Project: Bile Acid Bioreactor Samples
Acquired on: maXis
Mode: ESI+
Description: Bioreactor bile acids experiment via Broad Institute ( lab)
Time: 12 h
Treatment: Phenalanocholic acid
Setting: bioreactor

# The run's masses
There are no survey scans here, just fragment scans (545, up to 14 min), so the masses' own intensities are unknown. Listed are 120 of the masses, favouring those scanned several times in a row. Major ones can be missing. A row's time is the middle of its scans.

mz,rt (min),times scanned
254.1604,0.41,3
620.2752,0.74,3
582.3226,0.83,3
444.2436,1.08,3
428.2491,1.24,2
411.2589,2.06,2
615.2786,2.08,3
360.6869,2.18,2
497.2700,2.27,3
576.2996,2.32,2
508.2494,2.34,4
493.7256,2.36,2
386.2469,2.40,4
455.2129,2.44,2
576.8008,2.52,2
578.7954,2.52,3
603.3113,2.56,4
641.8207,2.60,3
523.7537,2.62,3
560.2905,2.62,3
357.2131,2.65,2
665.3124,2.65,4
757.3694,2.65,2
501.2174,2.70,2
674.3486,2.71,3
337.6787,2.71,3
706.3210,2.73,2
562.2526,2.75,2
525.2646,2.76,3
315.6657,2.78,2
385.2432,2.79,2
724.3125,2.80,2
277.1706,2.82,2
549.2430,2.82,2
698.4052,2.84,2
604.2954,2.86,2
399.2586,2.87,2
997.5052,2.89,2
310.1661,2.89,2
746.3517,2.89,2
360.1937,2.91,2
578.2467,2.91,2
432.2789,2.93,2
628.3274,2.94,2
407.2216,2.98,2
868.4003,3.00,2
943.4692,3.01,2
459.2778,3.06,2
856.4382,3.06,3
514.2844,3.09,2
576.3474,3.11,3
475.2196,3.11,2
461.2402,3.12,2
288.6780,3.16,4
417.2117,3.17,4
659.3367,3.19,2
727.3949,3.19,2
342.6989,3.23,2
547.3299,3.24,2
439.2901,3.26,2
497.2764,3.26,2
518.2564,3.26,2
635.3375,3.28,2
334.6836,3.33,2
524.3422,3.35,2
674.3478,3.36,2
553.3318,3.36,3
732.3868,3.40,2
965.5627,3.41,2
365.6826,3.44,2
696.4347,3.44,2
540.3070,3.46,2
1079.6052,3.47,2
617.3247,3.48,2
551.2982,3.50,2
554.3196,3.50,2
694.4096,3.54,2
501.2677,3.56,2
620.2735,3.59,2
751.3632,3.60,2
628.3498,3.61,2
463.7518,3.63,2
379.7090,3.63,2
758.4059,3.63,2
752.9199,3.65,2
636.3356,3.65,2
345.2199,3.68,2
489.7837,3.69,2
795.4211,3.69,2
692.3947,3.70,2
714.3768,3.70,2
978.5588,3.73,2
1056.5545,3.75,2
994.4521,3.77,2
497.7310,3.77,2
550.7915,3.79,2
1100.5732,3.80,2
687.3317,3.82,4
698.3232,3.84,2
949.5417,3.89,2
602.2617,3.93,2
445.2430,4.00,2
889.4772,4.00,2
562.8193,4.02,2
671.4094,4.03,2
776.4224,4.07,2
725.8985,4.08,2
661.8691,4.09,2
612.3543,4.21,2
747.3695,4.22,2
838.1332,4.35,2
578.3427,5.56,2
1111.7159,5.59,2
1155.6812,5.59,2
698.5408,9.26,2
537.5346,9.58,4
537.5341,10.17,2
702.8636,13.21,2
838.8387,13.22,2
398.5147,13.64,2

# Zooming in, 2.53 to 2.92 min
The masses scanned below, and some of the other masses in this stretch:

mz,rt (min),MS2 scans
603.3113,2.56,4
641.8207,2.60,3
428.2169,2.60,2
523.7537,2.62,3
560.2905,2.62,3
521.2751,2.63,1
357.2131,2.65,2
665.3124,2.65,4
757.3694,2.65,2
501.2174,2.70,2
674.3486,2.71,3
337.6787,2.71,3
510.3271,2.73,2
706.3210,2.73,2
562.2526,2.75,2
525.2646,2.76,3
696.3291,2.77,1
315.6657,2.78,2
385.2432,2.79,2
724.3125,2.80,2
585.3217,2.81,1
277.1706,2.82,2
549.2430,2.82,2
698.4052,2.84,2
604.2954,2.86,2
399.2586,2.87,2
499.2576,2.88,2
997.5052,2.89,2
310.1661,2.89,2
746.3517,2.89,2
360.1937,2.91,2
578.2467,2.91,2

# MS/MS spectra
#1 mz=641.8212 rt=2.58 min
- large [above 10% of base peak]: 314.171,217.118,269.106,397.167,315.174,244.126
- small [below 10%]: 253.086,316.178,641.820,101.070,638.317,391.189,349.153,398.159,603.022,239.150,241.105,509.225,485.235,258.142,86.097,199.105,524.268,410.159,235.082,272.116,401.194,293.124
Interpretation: Low-mass fragments fit 101.070 C4H9N2O+, 86.097 C5H12N+. Formula: undetermined. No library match.

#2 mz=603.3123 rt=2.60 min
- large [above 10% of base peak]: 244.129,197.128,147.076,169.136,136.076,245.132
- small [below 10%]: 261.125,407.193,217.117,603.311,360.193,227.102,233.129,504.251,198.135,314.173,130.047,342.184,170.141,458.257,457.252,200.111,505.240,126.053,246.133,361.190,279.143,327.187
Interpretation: [M+H]+ of C29H42N6O8; probably CC(C)C(N)C(=O)N1CCCC1C(=O)NC(Cc1ccc(O)cc1)C(=O)N1CCCC1C(=O)NC(CCC(N)=O)C(=O)O or a near isomer. Confidence 0.79. Likely class: Polypeptides.
Annotated peaks: 136.076 C8H10NO+ | 147.076 C5H11N2O3+ | 197.128 C10H17N2O2+ | 233.129 C13H17N2O2+ | 244.129 C10H18N3O4+ | 603.311 C29H43N6O8+ (precursor)

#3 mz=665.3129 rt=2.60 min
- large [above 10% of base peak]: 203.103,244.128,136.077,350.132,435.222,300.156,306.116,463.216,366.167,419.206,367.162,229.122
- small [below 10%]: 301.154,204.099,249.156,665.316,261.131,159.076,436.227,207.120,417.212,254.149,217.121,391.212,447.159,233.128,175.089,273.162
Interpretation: C30H45N6O11+; most likely C30H44N6O11 as [M+H]+. No structure assigned. Confidence 0.89. Likely class: Polypeptides.
Annotated peaks: 136.077 C8H10NO+ | 159.076 C6H11N2O3+ | 204.099 C7H14N3O4+ | 233.128 C13H17N2O2+ | 249.156 C9H21N4O4+ | 254.149 C12H20N3O3+

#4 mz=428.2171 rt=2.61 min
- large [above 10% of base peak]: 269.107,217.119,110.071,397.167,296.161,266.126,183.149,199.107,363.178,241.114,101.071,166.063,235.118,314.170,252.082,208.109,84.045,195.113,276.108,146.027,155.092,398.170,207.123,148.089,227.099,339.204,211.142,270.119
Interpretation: Low-mass fragments fit 101.071 C4H9N2O+, 84.045 C4H6NO+. Often a marker: 84.045 (glutamate or glutamine fragment); isomers are possible. Formula: undetermined. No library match.

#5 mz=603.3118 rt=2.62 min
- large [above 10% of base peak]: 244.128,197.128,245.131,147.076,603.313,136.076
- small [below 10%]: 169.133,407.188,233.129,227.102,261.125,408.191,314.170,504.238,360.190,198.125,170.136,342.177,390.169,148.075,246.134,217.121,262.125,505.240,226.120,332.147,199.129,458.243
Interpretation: [M+H]+ of C29H42N6O8; probably CC(C)C(N)C(=O)N1CCCC1C(=O)NC(Cc1ccc(O)cc1)C(=O)N1CCCC1C(=O)NC(CCC(N)=O)C(=O)O or a near isomer. Confidence 0.79. Likely class: Polypeptides.
Annotated peaks: 136.076 C8H10NO+ | 147.076 C5H11N2O3+ | 169.133 C9H17N2O+ | 197.128 C10H17N2O2+ | 233.129 C13H17N2O2+ | 244.128 C10H18N3O4+ | 603.313 C29H43N6O8+ (precursor)

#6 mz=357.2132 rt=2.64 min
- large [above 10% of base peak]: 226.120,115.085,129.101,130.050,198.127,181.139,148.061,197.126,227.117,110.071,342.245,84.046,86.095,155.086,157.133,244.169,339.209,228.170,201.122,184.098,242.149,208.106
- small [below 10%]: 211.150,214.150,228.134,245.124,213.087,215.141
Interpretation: Best ion formula, uncertain: C16H29N4O5+. Confidence 0.81.
Annotated peaks: 84.046 C4H6NO+ | 86.095 C5H12N+ | 110.071 C5H8N3+ | 115.085 C5H11N2O+ | 129.101 C6H13N2O+ | 130.050 C5H8NO3+ | 148.061 C5H10NO4+ | 155.086 C12H11+ | 157.133 C8H17N2O+ | 184.098 C9H14NO3+ | 198.127 C14H16N+ | 201.122 C9H17N2O3+ | 208.106 C10H14N3O2+ | 213.087 C9H13N2O4+ | 227.117 C14H15N2O+ | 228.134 C10H18N3O3+ | 228.170 C11H22N3O2+ | 242.149 C11H20N3O3+ | 245.124 C9H17N4O4+

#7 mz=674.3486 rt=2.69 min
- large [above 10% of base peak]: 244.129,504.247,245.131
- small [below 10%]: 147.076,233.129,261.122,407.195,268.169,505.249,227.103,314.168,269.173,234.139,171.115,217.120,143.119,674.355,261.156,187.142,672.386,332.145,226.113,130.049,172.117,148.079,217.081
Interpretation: Tentatively CC(N)C(=O)NC(C(=O)N1CCCC1C(=O)NC(Cc1ccc(O)cc1)C(=O)N1CCCC1C(=O)NC(CCC(N)=O)C(=O)O)C(C)C or a related isomer (C32H47N7O9, [M+H]+). Confidence 0.50.
Annotated peaks: 147.076 C5H11N2O3+ | 233.129 C13H17N2O2+ | 268.169 C18H22NO+ | 674.355 C32H48N7O9+ (precursor)

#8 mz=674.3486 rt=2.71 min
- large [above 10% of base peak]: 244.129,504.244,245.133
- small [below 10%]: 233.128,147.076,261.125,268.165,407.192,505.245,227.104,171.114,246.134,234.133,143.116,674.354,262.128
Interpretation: Tentatively CC(N)C(=O)NC(C(=O)N1CCCC1C(=O)NC(Cc1ccc(O)cc1)C(=O)N1CCCC1C(=O)NC(CCC(N)=O)C(=O)O)C(C)C or a related isomer (C32H47N7O9, [M+H]+). Confidence 0.51.
Annotated peaks: 147.076 C5H11N2O3+ | 233.128 C13H17N2O2+ | 268.165 C13H22N3O3+ | 674.354 C32H48N7O9+ (precursor)

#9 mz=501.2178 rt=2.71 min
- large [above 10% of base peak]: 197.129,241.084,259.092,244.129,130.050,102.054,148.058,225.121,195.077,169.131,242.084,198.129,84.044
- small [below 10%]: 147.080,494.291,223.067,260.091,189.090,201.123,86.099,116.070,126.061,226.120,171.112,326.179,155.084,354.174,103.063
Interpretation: C21H33N4O10+; most likely C21H32N4O10 as [M+H]+. No structure assigned. Confidence 0.84. Likely class: Polypeptides.
Structure candidates for C21H32N4O10 [M+H]+, most likely first: CC(C)CC(NC(=O)C1CCC(=O)N1)C(=O)NC(CCC(=O)O)C(=O)NC(CCC(=O)O)C(=O)O (in silico) (8%) | CCC(C)C(NC(=O)C1CCC(=O)N1)C(=O)NC(CCC(=O)O)C(=O)NC(CCC(=O)O)C(=O)O (in silico) (7%) | not listed (85%)
Annotated peaks: 84.044 C4H6NO+ | 102.054 C4H8NO2+ | 116.070 C5H10NO2+ | 130.050 C5H8NO3+ | 147.080 C10H11O+ | 155.084 C12H11+ | 171.112 C8H15N2O2+ | 195.077 C9H11N2O3+ | 197.129 C10H17N2O2+ | 198.129 C14H16N+ | 201.123 C9H17N2O3+ | 223.067 C5H11N4O6+ | 244.129 C10H18N3O4+ | 259.092 C10H15N2O6+ | 260.091 C14H14NO4+ | 354.174 C14H28NO9+

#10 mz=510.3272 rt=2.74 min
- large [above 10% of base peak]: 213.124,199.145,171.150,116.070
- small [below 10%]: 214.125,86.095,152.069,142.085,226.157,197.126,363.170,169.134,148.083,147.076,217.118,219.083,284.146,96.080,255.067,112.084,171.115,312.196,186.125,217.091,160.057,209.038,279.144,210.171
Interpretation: [M+H]+ of C25H43N5O6; probably CC(C)C(N)C(=O)NC(C(=O)NC(C(=O)N1CCCC1C(=O)N1CCCC1C(=O)O)C(C)C)C(C)C or a near isomer. Confidence 0.74.
Annotated peaks: 86.095 C5H12N+ | 116.070 C5H10NO2+ | 171.150 C9H19N2O+ | 199.145 C10H19N2O2+ | 213.124 C10H17N2O3+

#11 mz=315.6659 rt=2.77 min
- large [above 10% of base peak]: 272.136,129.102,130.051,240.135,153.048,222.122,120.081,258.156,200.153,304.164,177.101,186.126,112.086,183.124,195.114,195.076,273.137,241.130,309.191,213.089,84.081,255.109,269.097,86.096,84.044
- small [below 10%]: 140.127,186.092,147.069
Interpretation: Low-mass fragments fit 86.096 C5H12N+, 84.081 C5H10N+. Formula: undetermined. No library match.

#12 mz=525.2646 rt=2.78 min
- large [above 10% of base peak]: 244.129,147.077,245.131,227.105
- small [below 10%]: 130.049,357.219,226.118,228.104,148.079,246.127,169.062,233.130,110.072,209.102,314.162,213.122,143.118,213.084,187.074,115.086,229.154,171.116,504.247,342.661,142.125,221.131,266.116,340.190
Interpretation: C23H37N6O8+; most likely C23H36N6O8 as [M+H]+. No structure assigned. Confidence 0.88.
Structure candidates for C23H36N6O8 [M+H]+, most likely first: CC(C)CC(NC(=O)CNC(=O)C1CCC(=O)N1)C(=O)N1CCCC1C(=O)NC(CCC(N)=O)C(=O)O (in silico) (6%) | CCC(C)C(NC(=O)CNC(=O)C1CCC(=O)N1)C(=O)N1CCCC1C(=O)NC(CCC(N)=O)C(=O)O (in silico) (4%) | not listed (90%)
Annotated peaks: 130.049 C5H8NO3+ | 147.077 C5H11N2O3+ | 226.118 C10H16N3O3+ | 244.129 C10H18N3O4+ | 357.219 C21H29N2O3+

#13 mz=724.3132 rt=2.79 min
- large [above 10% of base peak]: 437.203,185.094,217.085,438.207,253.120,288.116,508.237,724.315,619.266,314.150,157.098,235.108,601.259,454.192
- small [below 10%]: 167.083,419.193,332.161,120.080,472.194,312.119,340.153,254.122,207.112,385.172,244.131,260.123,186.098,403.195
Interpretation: C31H46N7O13+; most likely C31H45N7O13 as [M+H]+. No structure assigned. Confidence 0.88. Likely class: Polypeptides.
Structure candidates for C31H45N7O13 [M+H]+, most likely first: CC(NC(=O)C(CCC(=O)O)NC(=O)C(N)CO)C(=O)N1CCCC1C(=O)NC(CO)C(=O)NC(Cc1ccccc1)C(=O)NC(CO)C(=O)O (in silico) (16%) | CC(NC(=O)C(CO)NC(=O)C(N)CCC(=O)O)C(=O)N1CCCC1C(=O)NC(CO)C(=O)NC(Cc1ccccc1)C(=O)NC(CO)C(=O)O (in silico) (4%) | not listed (80%)
Annotated peaks: 120.080 C8H10N+ | 157.098 C7H13N2O2+ | 167.083 C8H11N2O2+ | 185.094 C8H13N2O3+ | 207.112 C11H15N2O2+ | 235.108 C12H15N2O3+ | 314.150 C17H20N3O3+ | 724.315 C31H46N7O13+ (precursor)

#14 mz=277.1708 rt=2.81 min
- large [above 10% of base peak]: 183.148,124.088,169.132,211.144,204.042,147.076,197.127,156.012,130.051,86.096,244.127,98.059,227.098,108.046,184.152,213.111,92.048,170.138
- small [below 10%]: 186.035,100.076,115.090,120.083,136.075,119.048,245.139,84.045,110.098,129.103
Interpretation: Low-mass fragments fit 110.098 C7H12N+, 86.096 C5H12N+. Often a marker: 86.096 (leucine or isoleucine immonium); isomers are possible. Formula: undetermined. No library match.

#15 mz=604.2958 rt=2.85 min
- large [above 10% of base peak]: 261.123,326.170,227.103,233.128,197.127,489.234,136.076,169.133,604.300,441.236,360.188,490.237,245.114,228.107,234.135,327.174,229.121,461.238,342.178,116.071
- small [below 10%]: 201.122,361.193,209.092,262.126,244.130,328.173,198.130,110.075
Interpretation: [M+H]+ of C29H41N5O9; probably beta-casochemotide-1, CC(C)C(NC(=O)C1CCCN1C(=O)C(N)Cc1ccc(O)cc1)C(=O)NC(CCC(=O)O)C(=O)N1CCCC1C(=O)O or a near isomer. Confidence 0.73.
Annotated peaks: 116.071 C5H10NO2+ | 136.076 C8H10NO+ | 169.133 C9H17N2O+ | 209.092 C10H13N2O3+ | 227.103 C10H15N2O4+ | 233.128 C13H17N2O2+ | 244.130 C10H18N3O4+ | 245.114 C10H17N2O5+ | 261.123 C14H17N2O3+ | 489.234 C24H33N4O7+ | 604.300 C29H42N5O9+ (precursor)

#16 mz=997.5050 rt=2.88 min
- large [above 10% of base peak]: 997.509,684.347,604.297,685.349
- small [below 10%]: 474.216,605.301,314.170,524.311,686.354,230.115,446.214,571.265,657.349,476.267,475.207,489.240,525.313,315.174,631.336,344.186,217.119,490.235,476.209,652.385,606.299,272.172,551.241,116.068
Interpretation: Best ion formula, uncertain: C46H69N12O13+. Confidence 0.58.
Annotated peaks: 272.172 C11H22N5O3+ | 997.509 C46H69N12O13+ (precursor)

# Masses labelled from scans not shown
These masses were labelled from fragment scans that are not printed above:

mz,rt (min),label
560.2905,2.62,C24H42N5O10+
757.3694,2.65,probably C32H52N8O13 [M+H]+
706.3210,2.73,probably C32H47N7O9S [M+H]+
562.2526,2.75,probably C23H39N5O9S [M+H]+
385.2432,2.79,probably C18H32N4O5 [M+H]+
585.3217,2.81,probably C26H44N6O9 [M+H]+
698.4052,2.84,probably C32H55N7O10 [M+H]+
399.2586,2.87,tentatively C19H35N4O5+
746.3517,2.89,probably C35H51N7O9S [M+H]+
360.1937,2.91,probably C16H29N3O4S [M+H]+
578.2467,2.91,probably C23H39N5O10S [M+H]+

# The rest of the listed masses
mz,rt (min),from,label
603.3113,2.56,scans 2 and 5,"likely CC(C)C(N)C(=O)N1CCCC1C(=O)NC(Cc1ccc(O)cc1)C(=O)N1CCCC1C(=O)NC(CCC(N)=O)C(=O)O or an isomer, C29H42N6O8 [M+H]+"
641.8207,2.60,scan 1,unassigned
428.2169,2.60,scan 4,unassigned
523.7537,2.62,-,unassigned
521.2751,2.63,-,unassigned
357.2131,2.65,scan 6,tentatively C16H29N4O5+
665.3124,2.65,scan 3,probably C30H44N6O11 [M+H]+
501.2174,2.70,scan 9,probably C21H32N4O10 [M+H]+
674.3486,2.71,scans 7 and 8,"tentatively CC(N)C(=O)NC(C(=O)N1CCCC1C(=O)NC(Cc1ccc(O)cc1)C(=O)N1CCCC1C(=O)NC(CCC(N)=O)C(=O)O)C(C)C or an isomer, C32H47N7O9 [M+H]+"
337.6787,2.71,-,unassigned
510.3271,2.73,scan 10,"likely CC(C)C(N)C(=O)NC(C(=O)NC(C(=O)N1CCCC1C(=O)N1CCCC1C(=O)O)C(C)C)C(C)C or an isomer, C25H43N5O6 [M+H]+"
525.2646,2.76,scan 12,probably C23H36N6O8 [M+H]+
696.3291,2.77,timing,probably [M+Na]+ of the molecule that gives 674.3486 (C32H47N7O9)
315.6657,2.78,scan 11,unassigned
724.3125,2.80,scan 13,probably C31H45N7O13 [M+H]+
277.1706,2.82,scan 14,unassigned
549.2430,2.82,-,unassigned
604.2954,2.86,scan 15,"likely beta-casochemotide-1 or an isomer, C29H41N5O9 [M+H]+"
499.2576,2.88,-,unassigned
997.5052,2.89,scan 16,tentatively C46H69N12O13+
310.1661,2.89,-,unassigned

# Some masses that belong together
- At 2.71 min, 2 masses probably come from one molecule, tentatively CC(N)C(=O)NC(C(=O)N1CCCC1C(=O)NC(Cc1ccc(O)cc1)C(=O)N1CCCC1C(=O)NC(CCC(N)=O)C(=O)O)C(C)C or an isomer (C32H47N7O9): 674.3486 [M+H]+ and 696.3291 [M+Na]+.